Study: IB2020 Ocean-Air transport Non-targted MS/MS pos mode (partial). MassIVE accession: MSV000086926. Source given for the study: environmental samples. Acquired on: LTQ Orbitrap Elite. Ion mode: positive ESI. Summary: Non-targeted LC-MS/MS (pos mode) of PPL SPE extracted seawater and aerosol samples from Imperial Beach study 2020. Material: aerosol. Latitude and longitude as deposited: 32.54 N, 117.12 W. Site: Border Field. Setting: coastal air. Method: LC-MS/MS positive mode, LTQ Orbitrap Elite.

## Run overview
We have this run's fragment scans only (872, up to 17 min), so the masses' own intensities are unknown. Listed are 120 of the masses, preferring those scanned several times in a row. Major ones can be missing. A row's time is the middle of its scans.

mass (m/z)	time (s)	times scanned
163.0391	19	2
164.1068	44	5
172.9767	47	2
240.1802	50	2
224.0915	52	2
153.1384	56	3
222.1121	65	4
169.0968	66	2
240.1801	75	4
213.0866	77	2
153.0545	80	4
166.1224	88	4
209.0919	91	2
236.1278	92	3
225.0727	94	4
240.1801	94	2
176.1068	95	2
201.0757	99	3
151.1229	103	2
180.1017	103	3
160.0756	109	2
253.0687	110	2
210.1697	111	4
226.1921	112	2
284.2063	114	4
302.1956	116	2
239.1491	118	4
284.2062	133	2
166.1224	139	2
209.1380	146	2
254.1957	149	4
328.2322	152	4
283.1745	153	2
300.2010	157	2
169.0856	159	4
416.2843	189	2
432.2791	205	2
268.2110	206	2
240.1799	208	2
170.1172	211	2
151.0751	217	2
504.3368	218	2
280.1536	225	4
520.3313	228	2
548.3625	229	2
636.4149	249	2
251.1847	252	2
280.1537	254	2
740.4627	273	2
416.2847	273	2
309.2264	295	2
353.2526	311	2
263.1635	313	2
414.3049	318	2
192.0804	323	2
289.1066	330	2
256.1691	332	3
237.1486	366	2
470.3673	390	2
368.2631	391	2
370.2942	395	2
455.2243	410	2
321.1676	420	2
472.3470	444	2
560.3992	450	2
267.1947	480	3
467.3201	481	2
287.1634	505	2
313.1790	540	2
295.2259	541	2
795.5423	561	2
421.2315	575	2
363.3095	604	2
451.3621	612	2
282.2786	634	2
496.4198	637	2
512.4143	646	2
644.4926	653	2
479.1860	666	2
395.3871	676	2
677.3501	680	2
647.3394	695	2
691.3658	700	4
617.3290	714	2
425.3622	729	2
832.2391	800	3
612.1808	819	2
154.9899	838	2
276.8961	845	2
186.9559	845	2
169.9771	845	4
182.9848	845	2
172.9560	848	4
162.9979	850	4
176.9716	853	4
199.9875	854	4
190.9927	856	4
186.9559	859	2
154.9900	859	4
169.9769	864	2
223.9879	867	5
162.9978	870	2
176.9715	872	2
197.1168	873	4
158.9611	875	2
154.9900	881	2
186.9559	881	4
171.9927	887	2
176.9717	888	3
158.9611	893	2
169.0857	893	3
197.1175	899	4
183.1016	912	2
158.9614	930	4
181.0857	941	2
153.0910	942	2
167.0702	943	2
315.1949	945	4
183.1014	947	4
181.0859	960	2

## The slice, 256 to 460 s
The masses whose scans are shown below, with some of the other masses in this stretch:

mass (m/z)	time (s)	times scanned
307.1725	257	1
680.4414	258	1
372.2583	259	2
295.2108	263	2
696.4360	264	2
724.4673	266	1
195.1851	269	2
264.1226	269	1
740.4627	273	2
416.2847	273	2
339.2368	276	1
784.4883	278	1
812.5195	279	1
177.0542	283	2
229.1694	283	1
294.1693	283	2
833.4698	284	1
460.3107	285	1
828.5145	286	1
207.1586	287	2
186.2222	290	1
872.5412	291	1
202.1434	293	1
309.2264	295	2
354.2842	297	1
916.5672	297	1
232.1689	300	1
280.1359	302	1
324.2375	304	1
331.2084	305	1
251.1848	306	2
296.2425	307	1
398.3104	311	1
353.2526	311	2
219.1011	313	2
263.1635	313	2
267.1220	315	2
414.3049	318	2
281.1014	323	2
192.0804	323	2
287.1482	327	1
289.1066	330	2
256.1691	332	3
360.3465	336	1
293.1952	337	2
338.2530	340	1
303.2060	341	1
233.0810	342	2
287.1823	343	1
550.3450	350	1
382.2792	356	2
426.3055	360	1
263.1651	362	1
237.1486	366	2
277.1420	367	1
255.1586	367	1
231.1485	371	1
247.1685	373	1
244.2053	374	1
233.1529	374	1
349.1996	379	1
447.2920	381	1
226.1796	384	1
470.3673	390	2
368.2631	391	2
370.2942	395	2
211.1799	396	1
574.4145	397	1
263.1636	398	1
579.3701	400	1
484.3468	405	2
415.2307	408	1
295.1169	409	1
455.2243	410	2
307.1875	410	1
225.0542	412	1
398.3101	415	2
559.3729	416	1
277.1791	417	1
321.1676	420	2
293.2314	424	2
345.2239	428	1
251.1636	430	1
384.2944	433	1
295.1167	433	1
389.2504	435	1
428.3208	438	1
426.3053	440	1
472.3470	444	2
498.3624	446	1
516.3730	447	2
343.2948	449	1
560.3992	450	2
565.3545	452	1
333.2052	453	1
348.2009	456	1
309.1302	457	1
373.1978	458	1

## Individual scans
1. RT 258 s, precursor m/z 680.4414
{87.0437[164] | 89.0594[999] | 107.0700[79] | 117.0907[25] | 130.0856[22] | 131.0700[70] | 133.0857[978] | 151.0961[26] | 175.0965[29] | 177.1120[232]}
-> Ion C30H66NO15+, likely [M+NH4]+ of C30H62O15; structure open. Confidence 0.87. Likely class: Organooxygen compounds.
Possible structures for C30H62O15 [M+NH4]+ (probability):
  CCOCCOCCOCCOCCOCCOCCOCCOCCOCCOCCOCCOCCOCCOCCO, p=0.43
  OCCOCCOCCOCCOCCOCCOCCCCOCCOCCOCCOCCOCCOCCOCCO, p=0.17
  not listed, p=0.40
Annotated peaks:
  87.0437 = C4H7O2+
  89.0594 = C4H9O2+
  107.0700 = C4H11O3+
  131.0700 = C6H11O3+
  133.0857 = C6H13O3+
  177.1120 = C8H17O4+

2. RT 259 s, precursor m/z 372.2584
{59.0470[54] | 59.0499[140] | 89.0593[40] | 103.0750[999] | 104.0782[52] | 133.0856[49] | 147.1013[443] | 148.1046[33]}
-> Likely COCCOCCOCCOCCOCCOCCOCCOC (C16H34O8, [M+NH4]+). Confidence 0.80. Likely class: Organooxygen compounds.
Possible structures for C16H34O8 [M+NH4]+ (probability):
  COCCOCCOCCOCCOCCOCCOCCOC, p=0.80
  not listed, p=0.20
Annotated peaks:
  59.0499 = C3H7O+
  103.0750 = C5H11O2+ (*CCOCCOC)
  133.0856 = C6H13O3+ (*COCCOCCOC)
  147.1013 = C7H15O3+ (*CCOCCOCCOC)

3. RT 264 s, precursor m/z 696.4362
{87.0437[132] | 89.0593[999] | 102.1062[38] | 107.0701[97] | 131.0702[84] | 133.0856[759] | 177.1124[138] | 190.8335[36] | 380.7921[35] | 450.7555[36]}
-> Likely HO-PEG15-OH, OCCOCCOCCOCCOCCOCCOCCOCCOCCOCCOCCOCCOCCOCCOCCO (C30H62O16, [M+NH4]+). Confidence 0.88. Likely class: Organooxygen compounds.
Possible structures for C30H62O16 [M+NH4]+ (probability):
  HO-PEG15-OH, OCCOCCOCCOCCOCCOCCOCCOCCOCCOCCOCCOCCOCCOCCOCCO, p=0.88
  not listed, p=0.12
Annotated peaks:
  87.0437 = C4H7O2+
  89.0593 = C4H9O2+ (*CCOCCO)
  107.0701 = C4H11O3+ (*OCCOCCO)
  131.0702 = C6H11O3+
  133.0856 = C6H13O3+ (*CCOCCOCCO)
  177.1124 = C8H17O4+ (*CCOCCOCCOCCO)

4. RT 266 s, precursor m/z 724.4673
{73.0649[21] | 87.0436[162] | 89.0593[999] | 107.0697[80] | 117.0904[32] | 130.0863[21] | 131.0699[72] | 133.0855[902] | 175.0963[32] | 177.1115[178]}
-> Best ion formula, uncertain: C32H70NO16+. Confidence 0.59.
Possible structures for C32H66O16 [M+NH4]+ (probability):
  OCCOCCOCCOCCOCCOCCOCCOCCCCOCCOCCOCCOCCOCCOCCOCCO (in silico), p=0.11
  CCOCCOCCOCCOCCOCCOCCOCCOCCOCCOCCOCCOCCOCCOCCOCCO, p=0.04
  not listed, p=0.85
Annotated peaks:
  87.0436 = C4H7O2+
  89.0593 = C4H9O2+
  107.0697 = C4H11O3+
  131.0699 = C6H11O3+
  133.0855 = C6H13O3+
  177.1115 = C8H17O4+

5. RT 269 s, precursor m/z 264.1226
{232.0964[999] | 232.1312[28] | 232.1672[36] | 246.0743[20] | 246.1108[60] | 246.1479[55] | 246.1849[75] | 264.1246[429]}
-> Ion C14H18NO4+, likely [M+H]+ of C14H17NO4; structure open. Confidence 0.72.
Annotated peaks:
  232.0964 = C13H14NO3+
  246.1108 = C14H16NO3+
  264.1246 = precursor

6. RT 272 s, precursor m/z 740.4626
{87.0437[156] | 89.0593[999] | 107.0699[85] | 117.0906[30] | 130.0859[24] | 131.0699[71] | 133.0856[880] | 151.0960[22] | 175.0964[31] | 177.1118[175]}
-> Likely HO-PEG16-OH, OCCOCCOCCOCCOCCOCCOCCOCCOCCOCCOCCOCCOCCOCCOCCOCCO (C32H66O17, [M+NH4]+). Confidence 0.84. Likely class: Organooxygen compounds.
Possible structures for C32H66O17 [M+NH4]+ (probability):
  HO-PEG16-OH, OCCOCCOCCOCCOCCOCCOCCOCCOCCOCCOCCOCCOCCOCCOCCOCCO, p=0.84
  not listed, p=0.16
Annotated peaks:
  87.0437 = C4H7O2+
  89.0593 = C4H9O2+ (*CCOCCO)
  107.0699 = C4H11O3+ (*OCCOCCO)
  131.0699 = C6H11O3+
  133.0856 = C6H13O3+ (*CCOCCOCCO)
  177.1118 = C8H17O4+ (*CCOCCOCCOCCO)

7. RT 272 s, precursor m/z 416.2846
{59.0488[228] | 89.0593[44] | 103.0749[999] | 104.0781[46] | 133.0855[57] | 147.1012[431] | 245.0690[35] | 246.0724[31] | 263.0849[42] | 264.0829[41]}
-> Likely COCCOCCOCCOCCOCCOCCOCCOCCOC (C18H38O9, [M+NH4]+). Confidence 0.78. Likely class: Organooxygen compounds.
Possible structures for C18H38O9 [M+NH4]+ (probability):
  COCCOCCOCCOCCOCCOCCOCCOCCOC, p=0.78
  not listed, p=0.22
Annotated peaks:
  59.0488 = C3H7O+
  89.0593 = C4H9O2+ (*COCCOC)
  103.0749 = C5H11O2+ (*CCOCCOC)
  133.0855 = C6H13O3+ (*COCCOCCOC)
  147.1012 = C7H15O3+ (*CCOCCOCCOC)

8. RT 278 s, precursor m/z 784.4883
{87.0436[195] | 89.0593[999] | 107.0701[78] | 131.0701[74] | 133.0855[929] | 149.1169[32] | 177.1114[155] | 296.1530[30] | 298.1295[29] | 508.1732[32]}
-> Likely HO-PEG17-OH, OCCOCCOCCOCCOCCOCCOCCOCCOCCOCCOCCOCCOCCOCCOCCOCCOCCO (C34H70O18, [M+NH4]+). Confidence 0.86. Likely class: Organooxygen compounds.
Possible structures for C34H70O18 [M+NH4]+ (probability):
  HO-PEG17-OH, OCCOCCOCCOCCOCCOCCOCCOCCOCCOCCOCCOCCOCCOCCOCCOCCOCCO, p=0.86
  not listed, p=0.14
Annotated peaks:
  87.0436 = C4H7O2+
  89.0593 = C4H9O2+ (*CCOCCO)
  107.0701 = C4H11O3+ (*OCCOCCO)
  131.0701 = C6H11O3+
  133.0855 = C6H13O3+ (*CCOCCOCCO)
  177.1114 = C8H17O4+ (*CCOCCOCCOCCO)

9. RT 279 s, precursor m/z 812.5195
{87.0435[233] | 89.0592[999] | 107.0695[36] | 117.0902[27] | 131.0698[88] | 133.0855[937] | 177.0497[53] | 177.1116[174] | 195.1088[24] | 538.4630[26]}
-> Ion C36H78NO18+, likely [M+NH4]+ of C36H74O18; structure open. Confidence 0.88. Likely class: Organooxygen compounds.
Annotated peaks:
  87.0435 = C4H7O2+
  89.0592 = C4H9O2+
  131.0698 = C6H11O3+
  133.0855 = C6H13O3+
  177.1116 = C8H17O4+

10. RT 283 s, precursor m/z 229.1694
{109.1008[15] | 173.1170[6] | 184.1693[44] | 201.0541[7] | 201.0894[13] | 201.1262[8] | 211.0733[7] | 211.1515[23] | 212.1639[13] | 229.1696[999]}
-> By mass alone: 109.1008 C8H13+.

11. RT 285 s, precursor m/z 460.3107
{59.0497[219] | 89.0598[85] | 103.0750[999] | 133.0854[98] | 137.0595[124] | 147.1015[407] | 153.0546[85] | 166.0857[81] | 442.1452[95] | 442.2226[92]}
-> Ion C20H46NO10+, likely [M+NH4]+ of C20H42O10; structure open. Confidence 0.75. Likely class: Organooxygen compounds.
Possible structures for C20H42O10 [M+NH4]+ (probability):
  COCCOCCOCCOCCOCCOCCOCCOCCOCCOC, p=0.43
  COCCOCCOCCOCCOCCOCCOCCOCCOCCCO, p=0.03
  not listed, p=0.54
Annotated peaks:
  59.0497 = C3H7O+
  89.0598 = C4H9O2+
  103.0750 = C5H11O2+
  133.0854 = C6H13O3+
  137.0595 = C8H9O2+
  147.1015 = C7H15O3+
  153.0546 = C8H9O3+
  166.0857 = C9H12NO2+

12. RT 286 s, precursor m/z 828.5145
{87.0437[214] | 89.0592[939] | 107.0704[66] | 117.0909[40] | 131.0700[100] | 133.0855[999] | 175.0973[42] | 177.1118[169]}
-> Likely OCCOCCOCCOCCOCCOCCOCCOCCOCCOCCOCCOCCOCCOCCOCCOCCOCCOCCO (C36H74O19, [M+NH4]+). Confidence 0.70. Likely class: Organooxygen compounds.
Possible structures for C36H74O19 [M+NH4]+ (probability):
  OCCOCCOCCOCCOCCOCCOCCOCCOCCOCCOCCOCCOCCOCCOCCOCCOCCOCCO, p=0.70
  not listed, p=0.30
Annotated peaks:
  87.0437 = C4H7O2+
  89.0592 = C4H9O2+ (*CCOCCO)
  107.0704 = C4H11O3+ (*OCCOCCO)
  117.0909 = C6H13O2+
  131.0700 = C6H11O3+
  133.0855 = C6H13O3+ (*CCOCCOCCO)
  177.1118 = C8H17O4+ (*CCOCCOCCOCCO)

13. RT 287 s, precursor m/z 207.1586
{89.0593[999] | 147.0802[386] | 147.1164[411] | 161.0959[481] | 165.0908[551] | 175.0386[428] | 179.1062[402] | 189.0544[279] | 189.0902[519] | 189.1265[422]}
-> Composition C10H23O4+; not identified further. A better scan would help confirm this.

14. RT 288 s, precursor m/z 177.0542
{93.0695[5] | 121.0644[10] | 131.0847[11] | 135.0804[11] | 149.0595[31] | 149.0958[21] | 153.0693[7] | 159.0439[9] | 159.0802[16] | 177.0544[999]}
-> Composition C10H9O3+; not identified further. A better scan would help confirm this.

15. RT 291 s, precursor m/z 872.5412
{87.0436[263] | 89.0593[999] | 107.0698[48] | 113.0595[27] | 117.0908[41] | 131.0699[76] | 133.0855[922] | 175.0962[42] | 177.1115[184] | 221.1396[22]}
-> Likely OCCOCCOCCOCCOCCOCCOCCOCCOCCOCCOCCOCCOCCOCCOCCOCCOCCOCCOCCO (C38H78O20, [M+NH4]+). Confidence 0.73. Likely class: Organooxygen compounds.
Possible structures for C38H78O20 [M+NH4]+ (probability):
  OCCOCCOCCOCCOCCOCCOCCOCCOCCOCCOCCOCCOCCOCCOCCOCCOCCOCCOCCO, p=0.73
  not listed, p=0.27
Annotated peaks:
  87.0436 = C4H7O2+
  89.0593 = C4H9O2+ (*CCOCCO)
  107.0698 = C4H11O3+ (*OCCOCCO)
  117.0908 = C6H13O2+
  131.0699 = C6H11O3+
  133.0855 = C6H13O3+ (*CCOCCOCCO)
  175.0962 = C8H15O4+
  177.1115 = C8H17O4+ (*CCOCCOCCOCCO)

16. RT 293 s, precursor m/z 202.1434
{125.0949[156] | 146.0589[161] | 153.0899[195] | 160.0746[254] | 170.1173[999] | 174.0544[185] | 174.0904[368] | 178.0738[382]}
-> Best ion formula, uncertain: C10H20NO3+.

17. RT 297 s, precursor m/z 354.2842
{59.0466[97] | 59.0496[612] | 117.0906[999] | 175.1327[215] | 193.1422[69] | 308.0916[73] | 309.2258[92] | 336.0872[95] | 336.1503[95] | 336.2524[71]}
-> Ion C17H40NO6+, likely [M+NH4]+ of C17H36O6; structure open. Confidence 0.89. Likely class: Organooxygen compounds.
Possible structures for C17H36O6 [M+NH4]+ (probability):
  CCOCC(C)OCC(C)OCC(C)OCC(C)OCC(C)O, p=0.18
  CCOC(C)COC(C)COC(C)COC(C)COC(C)CO, p=0.14
  not listed, p=0.68
Annotated peaks:
  59.0496 = C3H7O+
  117.0906 = C6H13O2+
  175.1327 = C9H19O3+
  193.1422 = C9H21O4+
  309.2258 = C15H33O6+

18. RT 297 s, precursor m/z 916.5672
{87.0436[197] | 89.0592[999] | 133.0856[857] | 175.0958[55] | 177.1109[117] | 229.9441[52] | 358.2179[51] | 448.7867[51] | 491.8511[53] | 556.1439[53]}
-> Likely OCCOCCOCCOCCOCCOCCOCCOCCOCCOCCOCCOCCOCCOCCOCCOCCOCCOCCOCCOCCO (C40H82O21, [M+NH4]+). Confidence 0.76. Likely class: Organooxygen compounds.
Possible structures for C40H82O21 [M+NH4]+ (probability):
  OCCOCCOCCOCCOCCOCCOCCOCCOCCOCCOCCOCCOCCOCCOCCOCCOCCOCCOCCOCCO, p=0.76
  not listed, p=0.24
Annotated peaks:
  87.0436 = C4H7O2+
  89.0592 = C4H9O2+ (*CCOCCO)
  133.0856 = C6H13O3+ (*CCOCCOCCO)
  175.0958 = C8H15O4+
  177.1109 = C8H17O4+ (*CCOCCOCCOCCO)

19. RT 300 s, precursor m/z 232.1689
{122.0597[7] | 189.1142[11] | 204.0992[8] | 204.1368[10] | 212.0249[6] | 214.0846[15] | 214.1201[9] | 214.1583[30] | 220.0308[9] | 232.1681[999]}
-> Ion C15H22NO+, likely [M+H]+ of C15H21NO; structure open. Confidence 0.76.
Possible structures for C15H21NO [M+H]+ (probability):
  alpha-pyrrolidinopentiophenone, CCCC(C(=O)c1ccccc1)N1CCCC1, p=0.22
  not listed, p=0.78
Annotated peaks:
  122.0597 = C7H8NO+
  189.1142 = C12H15NO+•
  204.1368 = C13H18NO+
  214.1583 = C15H20N+
  232.1681 = precursor

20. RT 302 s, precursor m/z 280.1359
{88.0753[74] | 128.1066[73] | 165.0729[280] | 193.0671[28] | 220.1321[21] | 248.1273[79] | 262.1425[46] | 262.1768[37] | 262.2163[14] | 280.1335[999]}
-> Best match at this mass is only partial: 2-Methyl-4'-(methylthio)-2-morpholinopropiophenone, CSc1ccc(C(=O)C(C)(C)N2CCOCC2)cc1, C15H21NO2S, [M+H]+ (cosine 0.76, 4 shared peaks). Tentative formulas, best first: C15H22NO2S+, score 0.71. If right, neutral C15H21NO2S, [M+H]+. Assuming C15H22NO2S+: fragment formulas: 220.1321 C13H18NO2+, 193.0671 C11H13OS+, 165.0729 C10H13S+, 128.1066 C7H14NO+, 88.0753 C4H10NO+.

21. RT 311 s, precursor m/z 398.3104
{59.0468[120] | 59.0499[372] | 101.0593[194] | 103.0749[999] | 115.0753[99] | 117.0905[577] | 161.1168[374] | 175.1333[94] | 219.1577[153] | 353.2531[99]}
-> Ion C19H44NO7+, likely [M+NH4]+ of C19H40O7; structure open. Confidence 0.81. Likely class: Organooxygen compounds.
Annotated peaks:
  59.0499 = C3H7O+
  101.0593 = C5H9O2+
  103.0749 = C5H11O2+
  115.0753 = C6H11O2+
  117.0905 = C6H13O2+
  161.1168 = C8H17O3+
  353.2531 = C17H37O7+

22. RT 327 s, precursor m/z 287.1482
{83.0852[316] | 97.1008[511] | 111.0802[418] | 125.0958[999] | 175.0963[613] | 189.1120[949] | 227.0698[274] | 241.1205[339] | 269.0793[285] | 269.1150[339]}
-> Best ion formula, uncertain: C14H23O6+. Confidence 0.80.
Annotated peaks:
  83.0852 = C6H11+
  97.1008 = C7H13+
  111.0802 = C7H11O+
  125.0958 = C8H13O+
  175.0963 = C8H15O4+
  189.1120 = C9H17O4+

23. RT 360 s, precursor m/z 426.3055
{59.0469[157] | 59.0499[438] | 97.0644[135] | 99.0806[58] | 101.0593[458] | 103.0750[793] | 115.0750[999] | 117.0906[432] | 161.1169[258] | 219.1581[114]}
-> Ion C20H44NO8+, likely [M+NH4]+ of C20H40O8; structure open. Confidence 0.74.
Annotated peaks:
  59.0499 = C3H7O+
  97.0644 = C6H9O+
  99.0806 = C6H11O+
  101.0593 = C5H9O2+
  103.0750 = C5H11O2+
  115.0750 = C6H11O2+
  117.0906 = C6H13O2+
  161.1169 = C8H17O3+
  219.1581 = C11H23O4+

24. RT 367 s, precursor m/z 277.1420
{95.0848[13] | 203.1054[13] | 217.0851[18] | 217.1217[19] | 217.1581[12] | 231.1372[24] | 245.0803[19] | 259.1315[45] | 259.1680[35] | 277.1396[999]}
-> Neutral losses: H2O to 259.1315, CH2O2 to 231.1372, C2H4O2 to 217.1217. By mass alone: 95.0848 C7H11+.

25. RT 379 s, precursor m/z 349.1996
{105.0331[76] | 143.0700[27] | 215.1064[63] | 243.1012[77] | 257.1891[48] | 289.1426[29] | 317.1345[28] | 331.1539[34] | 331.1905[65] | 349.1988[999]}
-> Ion C20H29O5+, likely [M+H]+ of C20H28O5; structure open. Confidence 0.86.
Annotated peaks:
  105.0331 = C7H5O+
  143.0700 = C7H11O3+
  215.1064 = C14H15O2+
  257.1891 = C18H25O+
  289.1426 = C17H21O4+
  349.1988 = precursor

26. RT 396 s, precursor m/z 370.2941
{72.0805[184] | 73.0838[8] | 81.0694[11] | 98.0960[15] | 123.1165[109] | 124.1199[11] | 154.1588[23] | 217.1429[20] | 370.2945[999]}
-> Level 3: C21H39NO4 | [M+H]+ | Methyl 1,2,2,6,6-pentamethyl-4-piperidinyl sebacate or isomer | CC1(C)CC(OC(=O)CCCCCCCCC(=O)OC)CC(C)(C)N1C.
Annotated peaks:
  72.0805 = C4H10N+
  81.0694 = C6H9+
  98.0960 = C6H12N+
  123.1165 = C9H15+
  154.1588 = C10H20N+
  370.2945 = precursor

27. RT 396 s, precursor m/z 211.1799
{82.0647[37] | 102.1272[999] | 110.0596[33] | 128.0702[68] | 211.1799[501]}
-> Composition C12H23N2O+; not identified further. Confidence 1.00.
Annotated peaks:
  102.1272 = C6H16N+
  211.1799 = precursor

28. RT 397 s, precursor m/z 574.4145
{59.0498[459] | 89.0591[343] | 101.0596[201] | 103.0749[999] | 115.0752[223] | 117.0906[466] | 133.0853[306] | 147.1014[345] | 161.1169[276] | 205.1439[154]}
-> Ion C27H60NO11+, likely [M+NH4]+ of C27H56O11; structure open. Confidence 0.92. Likely class: Organooxygen compounds.
Annotated peaks:
  59.0498 = C3H7O+
  89.0591 = C4H9O2+
  101.0596 = C5H9O2+
  103.0749 = C5H11O2+
  115.0752 = C6H11O2+
  117.0906 = C6H13O2+
  133.0853 = C6H13O3+
  147.1014 = C7H15O3+
  161.1169 = C8H17O3+

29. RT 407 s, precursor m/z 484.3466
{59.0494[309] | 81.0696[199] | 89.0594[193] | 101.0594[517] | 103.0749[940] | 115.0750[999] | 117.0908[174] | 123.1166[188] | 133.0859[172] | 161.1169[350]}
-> Ion C23H50NO9+, likely [M+NH4]+ of C23H46O9; structure open. Confidence 0.71.
Annotated peaks:
  59.0494 = C3H7O+
  81.0696 = C6H9+
  89.0594 = C4H9O2+
  101.0594 = C5H9O2+
  103.0749 = C5H11O2+
  115.0750 = C6H11O2+
  117.0908 = C6H13O2+
  123.1166 = C9H15+
  133.0859 = C6H13O3+
  161.1169 = C8H17O3+

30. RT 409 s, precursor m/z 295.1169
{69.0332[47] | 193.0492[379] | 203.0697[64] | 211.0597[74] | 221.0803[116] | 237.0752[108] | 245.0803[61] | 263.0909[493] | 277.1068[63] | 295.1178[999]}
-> Ion C15H19O6+, likely [M+H]+ of C15H18O6; structure open. Confidence 0.86.
Possible structures for C15H18O6 [M+H]+ (probability):
  Erinaceolactone G, COC(=O)CC(C)Cc1c(OC)cc2c(c1O)COC2=O, p=0.18
  COc1cc(O)c2c(c1)C1OC(C)(OC)CC1(O)CC2=O, p=0.03
  not listed, p=0.79
Annotated peaks:
  69.0332 = C4H5O+
  193.0492 = C10H9O4+
  203.0697 = C12H11O3+
  211.0597 = C10H11O5+
  221.0803 = C12H13O4+
  237.0752 = C12H13O5+
  245.0803 = C14H13O4+
  263.0909 = C14H15O5+
  277.1068 = C15H17O5+
  295.1178 = precursor

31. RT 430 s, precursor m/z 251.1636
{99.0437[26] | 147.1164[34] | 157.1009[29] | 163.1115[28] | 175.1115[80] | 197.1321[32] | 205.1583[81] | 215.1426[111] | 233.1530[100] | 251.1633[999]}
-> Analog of parthenolide (C=C1C(=O)OC2C1CCC(C)=CCCC1(C)OC21); mass difference +2.0157, +H2. Ion C15H23O3+, neutral C15H22O3. Treat the relationship as a lead only.
Annotated peaks:
  147.1164 = C11H15+
  157.1009 = C12H13+
  163.1115 = C11H15O+
  175.1115 = C12H15O+
  197.1321 = C15H17+
  205.1583 = C14H21O+
  215.1426 = C15H19O+
  233.1530 = C15H21O2+
  251.1633 = precursor

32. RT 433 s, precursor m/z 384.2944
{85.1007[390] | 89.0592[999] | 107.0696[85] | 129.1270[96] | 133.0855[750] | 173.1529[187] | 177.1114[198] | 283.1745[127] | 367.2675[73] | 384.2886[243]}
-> Ion C18H42NO7+, likely [M+NH4]+ of C18H38O7; structure open. Confidence 0.97. Likely class: Organooxygen compounds.
Possible structures for C18H38O7 [M+NH4]+ (probability):
  CCCCCCOCCOCCOCCOCCOCCOCCO, p=0.16
  CCC(C)CCOCCOCCOCCOCCOCCOCCO, p=0.10
  CC(C)CCCOCCOCCOCCOCCOCCOCCO (in silico), p=0.04
  not listed, p=0.70
Annotated peaks:
  85.1007 = C6H13+
  89.0592 = C4H9O2+
  107.0696 = C4H11O3+
  129.1270 = C8H17O+
  133.0855 = C6H13O3+
  173.1529 = C10H21O2+
  177.1114 = C8H17O4+
  283.1745 = C12H27O7+
  367.2675 = C18H39O7+

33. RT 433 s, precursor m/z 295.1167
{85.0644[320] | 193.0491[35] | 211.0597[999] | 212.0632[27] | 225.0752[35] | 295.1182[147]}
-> Ion C15H19O6+, likely [M+H]+ of C15H18O6; structure open. Confidence 0.92.
Annotated peaks:
  85.0644 = C5H9O+
  211.0597 = C10H11O5+
  295.1182 = precursor

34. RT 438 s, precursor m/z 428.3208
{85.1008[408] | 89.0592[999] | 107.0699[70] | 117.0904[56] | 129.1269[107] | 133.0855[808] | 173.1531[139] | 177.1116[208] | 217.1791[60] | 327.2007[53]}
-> Ion C20H46NO8+, likely [M+NH4]+ of C20H42O8; structure open. Confidence 0.99. Likely class: Organooxygen compounds.
Possible structures for C20H42O8 [M+NH4]+ (probability):
  CCCCCCOCCOCCOCCOCCOCCOCCOCCO, p=0.47
  CCC(C)CCOCCOCCOCCOCCOCCOCCOCCO, p=0.12
  not listed, p=0.41
Annotated peaks:
  85.1008 = C6H13+
  89.0592 = C4H9O2+
  107.0699 = C4H11O3+
  117.0904 = C6H13O2+
  129.1269 = C8H17O+
  133.0855 = C6H13O3+
  173.1531 = C10H21O2+
  177.1116 = C8H17O4+
  217.1791 = C12H25O3+
  327.2007 = C14H31O8+

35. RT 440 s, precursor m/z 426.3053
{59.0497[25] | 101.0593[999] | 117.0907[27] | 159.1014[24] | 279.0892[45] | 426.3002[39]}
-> Ion C20H44NO8+, likely [M+NH4]+ of C20H40O8; structure open. Confidence 0.92. Likely class: Carboxylic acids and derivatives.
Possible structures for C20H40O8 [M+NH4]+ (probability):
  CC(=O)OCC(C)OCC(C)OCC(C)OCC(C)OCC(C)OCC(C)O (in silico), p=0.11
  CC(=O)OC(C)COC(C)COC(C)COC(C)COC(C)COC(C)CO (in silico), p=0.03
  not listed, p=0.86
Annotated peaks:
  101.0593 = C5H9O2+
  426.3002 = precursor

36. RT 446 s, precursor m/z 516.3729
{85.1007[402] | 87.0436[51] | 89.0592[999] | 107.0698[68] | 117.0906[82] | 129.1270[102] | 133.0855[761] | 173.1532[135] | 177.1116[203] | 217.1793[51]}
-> Level 3: related to the [M+NH4]+ ion of Polidocanol, CCCCCCCCCCCCOCCOCCOCCOCCOCCOCCOCCOCCOCCO, with -C6H12 (-84.0939 Da). That gives C24H50O10 ([M+NH4]+). Reads as C6H12 fewer (shorter chain). Treat the relationship as a lead only.
Annotated peaks:
  85.1007 = C6H13+
  87.0436 = C4H7O2+
  89.0592 = C4H9O2+
  107.0698 = C4H11O3+
  117.0906 = C6H13O2+
  129.1270 = C8H17O+
  133.0855 = C6H13O3+
  173.1532 = C10H21O2+
  177.1116 = C8H17O4+
  217.1793 = C12H25O3+

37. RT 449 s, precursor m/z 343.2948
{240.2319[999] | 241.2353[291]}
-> Composition C19H39N2O3+; not identified further. Confidence 0.99. Likely class: Carboxylic acids and derivatives.
Annotated peaks:
  240.2319 = C15H30NO+

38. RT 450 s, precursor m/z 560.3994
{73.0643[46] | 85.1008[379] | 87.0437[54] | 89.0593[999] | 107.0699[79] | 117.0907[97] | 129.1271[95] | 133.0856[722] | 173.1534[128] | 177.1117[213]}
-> [M+NH4]+ of C26H54O11; best candidate, uncertain: CCCCCCOCCOCCOCCOCCOCCOCCOCCOCCOCCOCCO. Confidence 0.52. Likely class: Organooxygen compounds.
Possible structures for C26H54O11 [M+NH4]+ (probability):
  CCCCCCOCCOCCOCCOCCOCCOCCOCCOCCOCCOCCO, p=0.52
  CCC(C)CCOCCOCCOCCOCCOCCOCCOCCOCCOCCOCCO (in silico), p=0.03
  not listed, p=0.45
Annotated peaks:
  73.0643 = C4H9O+
  85.1008 = C6H13+
  87.0437 = C4H7O2+
  89.0593 = C4H9O2+
  107.0699 = C4H11O3+
  117.0907 = C6H13O2+
  129.1271 = C8H17O+
  133.0856 = C6H13O3+
  173.1534 = C10H21O2+
  177.1117 = C8H17O4+

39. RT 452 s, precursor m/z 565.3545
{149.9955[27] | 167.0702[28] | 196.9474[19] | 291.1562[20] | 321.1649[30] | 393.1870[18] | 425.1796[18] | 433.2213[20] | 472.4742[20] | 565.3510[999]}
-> Elutes with scan 38, and the two masses fit one molecule, C26H54O11, as [M+NH4]+ there and [M+Na]+ here. The ion is then C26H54NaO11+.

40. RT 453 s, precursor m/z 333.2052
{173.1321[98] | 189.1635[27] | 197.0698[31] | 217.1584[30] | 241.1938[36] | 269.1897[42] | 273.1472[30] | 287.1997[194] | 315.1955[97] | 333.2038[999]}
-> Ion C20H29O4+, likely [M+H]+ of C20H28O4; structure open. Confidence 0.93.
Annotated peaks:
  173.1321 = C13H17+
  189.1635 = C14H21+
  217.1584 = C15H21O+
  241.1938 = C18H25+
  269.1897 = C19H25O+
  273.1472 = C17H21O3+
  287.1997 = C19H27O2+
  333.2038 = precursor

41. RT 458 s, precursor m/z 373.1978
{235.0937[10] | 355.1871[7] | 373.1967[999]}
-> Composition C20H30NaO5+; not identified further. This ion alone may not settle the call. Confidence 0.97.
Annotated peaks:
  235.0937 = C11H16NaO4+
  355.1871 = C20H28NaO4+
  373.1967 = precursor

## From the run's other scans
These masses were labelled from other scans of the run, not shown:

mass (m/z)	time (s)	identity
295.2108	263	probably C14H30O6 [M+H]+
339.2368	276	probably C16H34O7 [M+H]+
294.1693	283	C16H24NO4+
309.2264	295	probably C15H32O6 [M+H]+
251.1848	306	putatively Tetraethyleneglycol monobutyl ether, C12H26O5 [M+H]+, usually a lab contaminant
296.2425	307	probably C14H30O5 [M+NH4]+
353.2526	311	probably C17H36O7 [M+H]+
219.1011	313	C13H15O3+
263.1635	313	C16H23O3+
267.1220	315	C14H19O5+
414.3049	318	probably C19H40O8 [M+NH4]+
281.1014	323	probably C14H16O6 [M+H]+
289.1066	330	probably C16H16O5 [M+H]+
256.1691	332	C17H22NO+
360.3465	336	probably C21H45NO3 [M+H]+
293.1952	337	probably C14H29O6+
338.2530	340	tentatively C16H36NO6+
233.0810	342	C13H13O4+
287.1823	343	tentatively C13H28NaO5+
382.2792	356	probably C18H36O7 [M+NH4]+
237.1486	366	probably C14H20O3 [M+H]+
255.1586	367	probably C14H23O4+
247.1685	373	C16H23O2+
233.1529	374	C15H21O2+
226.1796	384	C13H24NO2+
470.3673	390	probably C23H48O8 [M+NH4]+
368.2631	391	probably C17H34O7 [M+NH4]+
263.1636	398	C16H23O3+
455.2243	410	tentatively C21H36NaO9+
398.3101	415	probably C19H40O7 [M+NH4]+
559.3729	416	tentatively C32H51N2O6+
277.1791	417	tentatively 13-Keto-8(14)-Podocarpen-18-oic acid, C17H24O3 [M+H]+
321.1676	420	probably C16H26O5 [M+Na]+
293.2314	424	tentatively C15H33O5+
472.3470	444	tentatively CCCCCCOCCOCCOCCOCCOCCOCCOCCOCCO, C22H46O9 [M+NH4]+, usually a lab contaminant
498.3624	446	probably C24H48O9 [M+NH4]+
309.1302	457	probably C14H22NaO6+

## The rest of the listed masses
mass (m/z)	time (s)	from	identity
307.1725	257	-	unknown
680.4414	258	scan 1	probably C30H62O15 [M+NH4]+, in a PEG-type series, so probably a contaminant
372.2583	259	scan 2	likely COCCOCCOCCOCCOCCOCCOCCOC, C16H34O8 [M+NH4]+, usually a lab contaminant
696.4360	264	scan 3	likely HO-PEG15-OH, C30H62O16 [M+NH4]+, usually a lab contaminant
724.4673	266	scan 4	tentatively C32H70NO16+, in a PEG-type series, so probably a contaminant
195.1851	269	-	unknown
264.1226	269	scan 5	probably C14H17NO4 [M+H]+
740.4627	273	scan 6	likely HO-PEG16-OH, C32H66O17 [M+NH4]+, usually a lab contaminant
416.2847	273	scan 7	likely COCCOCCOCCOCCOCCOCCOCCOCCOC, C18H38O9 [M+NH4]+, usually a lab contaminant
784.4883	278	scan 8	likely HO-PEG17-OH, C34H70O18 [M+NH4]+, usually a lab contaminant
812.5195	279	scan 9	probably C36H74O18 [M+NH4]+
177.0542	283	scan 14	probably C10H9O3+
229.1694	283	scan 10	unknown
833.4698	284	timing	probably [M+Na]+ of the molecule that gives 828.5145 (C36H74O19), usually a lab contaminant
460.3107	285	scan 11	probably C20H42O10 [M+NH4]+
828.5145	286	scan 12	likely OCCOCCOCCOCCOCCOCCOCCOCCOCCOCCOCCOCCOCCOCCOCCOCCOCCOCCO, C36H74O19 [M+NH4]+, usually a lab contaminant
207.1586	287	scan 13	probably C10H23O4+
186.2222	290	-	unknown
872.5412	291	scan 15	likely OCCOCCOCCOCCOCCOCCOCCOCCOCCOCCOCCOCCOCCOCCOCCOCCOCCOCCOCCO, C38H78O20 [M+NH4]+, usually a lab contaminant
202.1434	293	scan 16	tentatively C10H20NO3+
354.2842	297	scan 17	probably C17H36O6 [M+NH4]+
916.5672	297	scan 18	likely OCCOCCOCCOCCOCCOCCOCCOCCOCCOCCOCCOCCOCCOCCOCCOCCOCCOCCOCCOCCO, C40H82O21 [M+NH4]+, usually a lab contaminant
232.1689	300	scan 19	probably C15H21NO [M+H]+
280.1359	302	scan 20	unknown
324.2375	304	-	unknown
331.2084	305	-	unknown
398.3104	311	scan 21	probably C19H40O7 [M+NH4]+
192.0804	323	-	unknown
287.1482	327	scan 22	tentatively C14H23O6+
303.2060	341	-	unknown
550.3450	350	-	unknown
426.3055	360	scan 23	probably C20H40O8 [M+NH4]+
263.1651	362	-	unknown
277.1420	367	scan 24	unknown
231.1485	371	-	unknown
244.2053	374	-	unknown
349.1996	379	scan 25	probably C20H28O5 [M+H]+
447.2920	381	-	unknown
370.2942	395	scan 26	tentatively Methyl 1,2,2,6,6-pentamethyl-4-piperidinyl sebacate or an isomer, C21H39NO4 [M+H]+, usually a lab contaminant
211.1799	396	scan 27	C12H23N2O+
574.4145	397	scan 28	probably C27H56O11 [M+NH4]+
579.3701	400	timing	probably [M+Na]+ of the molecule that gives 574.4145 (C27H56O11)
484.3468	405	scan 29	probably C23H46O9 [M+NH4]+
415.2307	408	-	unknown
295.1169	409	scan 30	probably C15H18O6 [M+H]+
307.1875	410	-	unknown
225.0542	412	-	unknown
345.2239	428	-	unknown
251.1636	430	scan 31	C15H23O3+
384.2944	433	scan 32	probably C18H38O7 [M+NH4]+, in a PEG-type series, so probably a contaminant
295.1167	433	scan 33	probably C15H18O6 [M+H]+
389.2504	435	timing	probably [M+Na]+ of the molecule that gives 384.2944 (C18H38O7), in a PEG-type series, so probably a contaminant
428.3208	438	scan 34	probably C20H42O8 [M+NH4]+, in a PEG-type series, so probably a contaminant
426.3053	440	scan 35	probably C20H40O8 [M+NH4]+
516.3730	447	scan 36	probably C24H50O10 [M+NH4]+, in a PEG-type series, so probably a contaminant
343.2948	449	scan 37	C19H39N2O3+
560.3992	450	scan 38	tentatively CCCCCCOCCOCCOCCOCCOCCOCCOCCOCCOCCOCCO, C26H54O11 [M+NH4]+, usually a lab contaminant
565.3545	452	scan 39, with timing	probably [M+Na]+ of the molecule that gives 560.3992 (tentatively CCCCCCOCCOCCOCCOCCOCCOCCOCCOCCOCCOCCO), usually a lab contaminant
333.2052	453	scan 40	probably C20H28O4 [M+H]+
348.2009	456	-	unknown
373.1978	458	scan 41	probably C20H30NaO5+

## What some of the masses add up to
- At 286 s, 2 masses probably come from one molecule, likely OCCOCCOCCOCCOCCOCCOCCOCCOCCOCCOCCOCCOCCOCCOCCOCCOCCOCCO (C36H74O19), usually a lab contaminant: 828.5145 [M+NH4]+ and 833.4698 [M+Na]+.
- At 397 s, 2 masses probably come from one molecule, C27H56O11: 574.4145 [M+NH4]+ and 579.3701 [M+Na]+.
- At 433 s, 2 masses probably come from one molecule, C18H38O7, in a PEG-type series, so probably a contaminant: 384.2944 [M+NH4]+ and 389.2504 [M+Na]+.
- At 450 s, 2 masses probably come from one molecule, tentatively CCCCCCOCCOCCOCCOCCOCCOCCOCCOCCOCCOCCO (C26H54O11), usually a lab contaminant: 560.3992 [M+NH4]+ and 565.3545 [M+Na]+.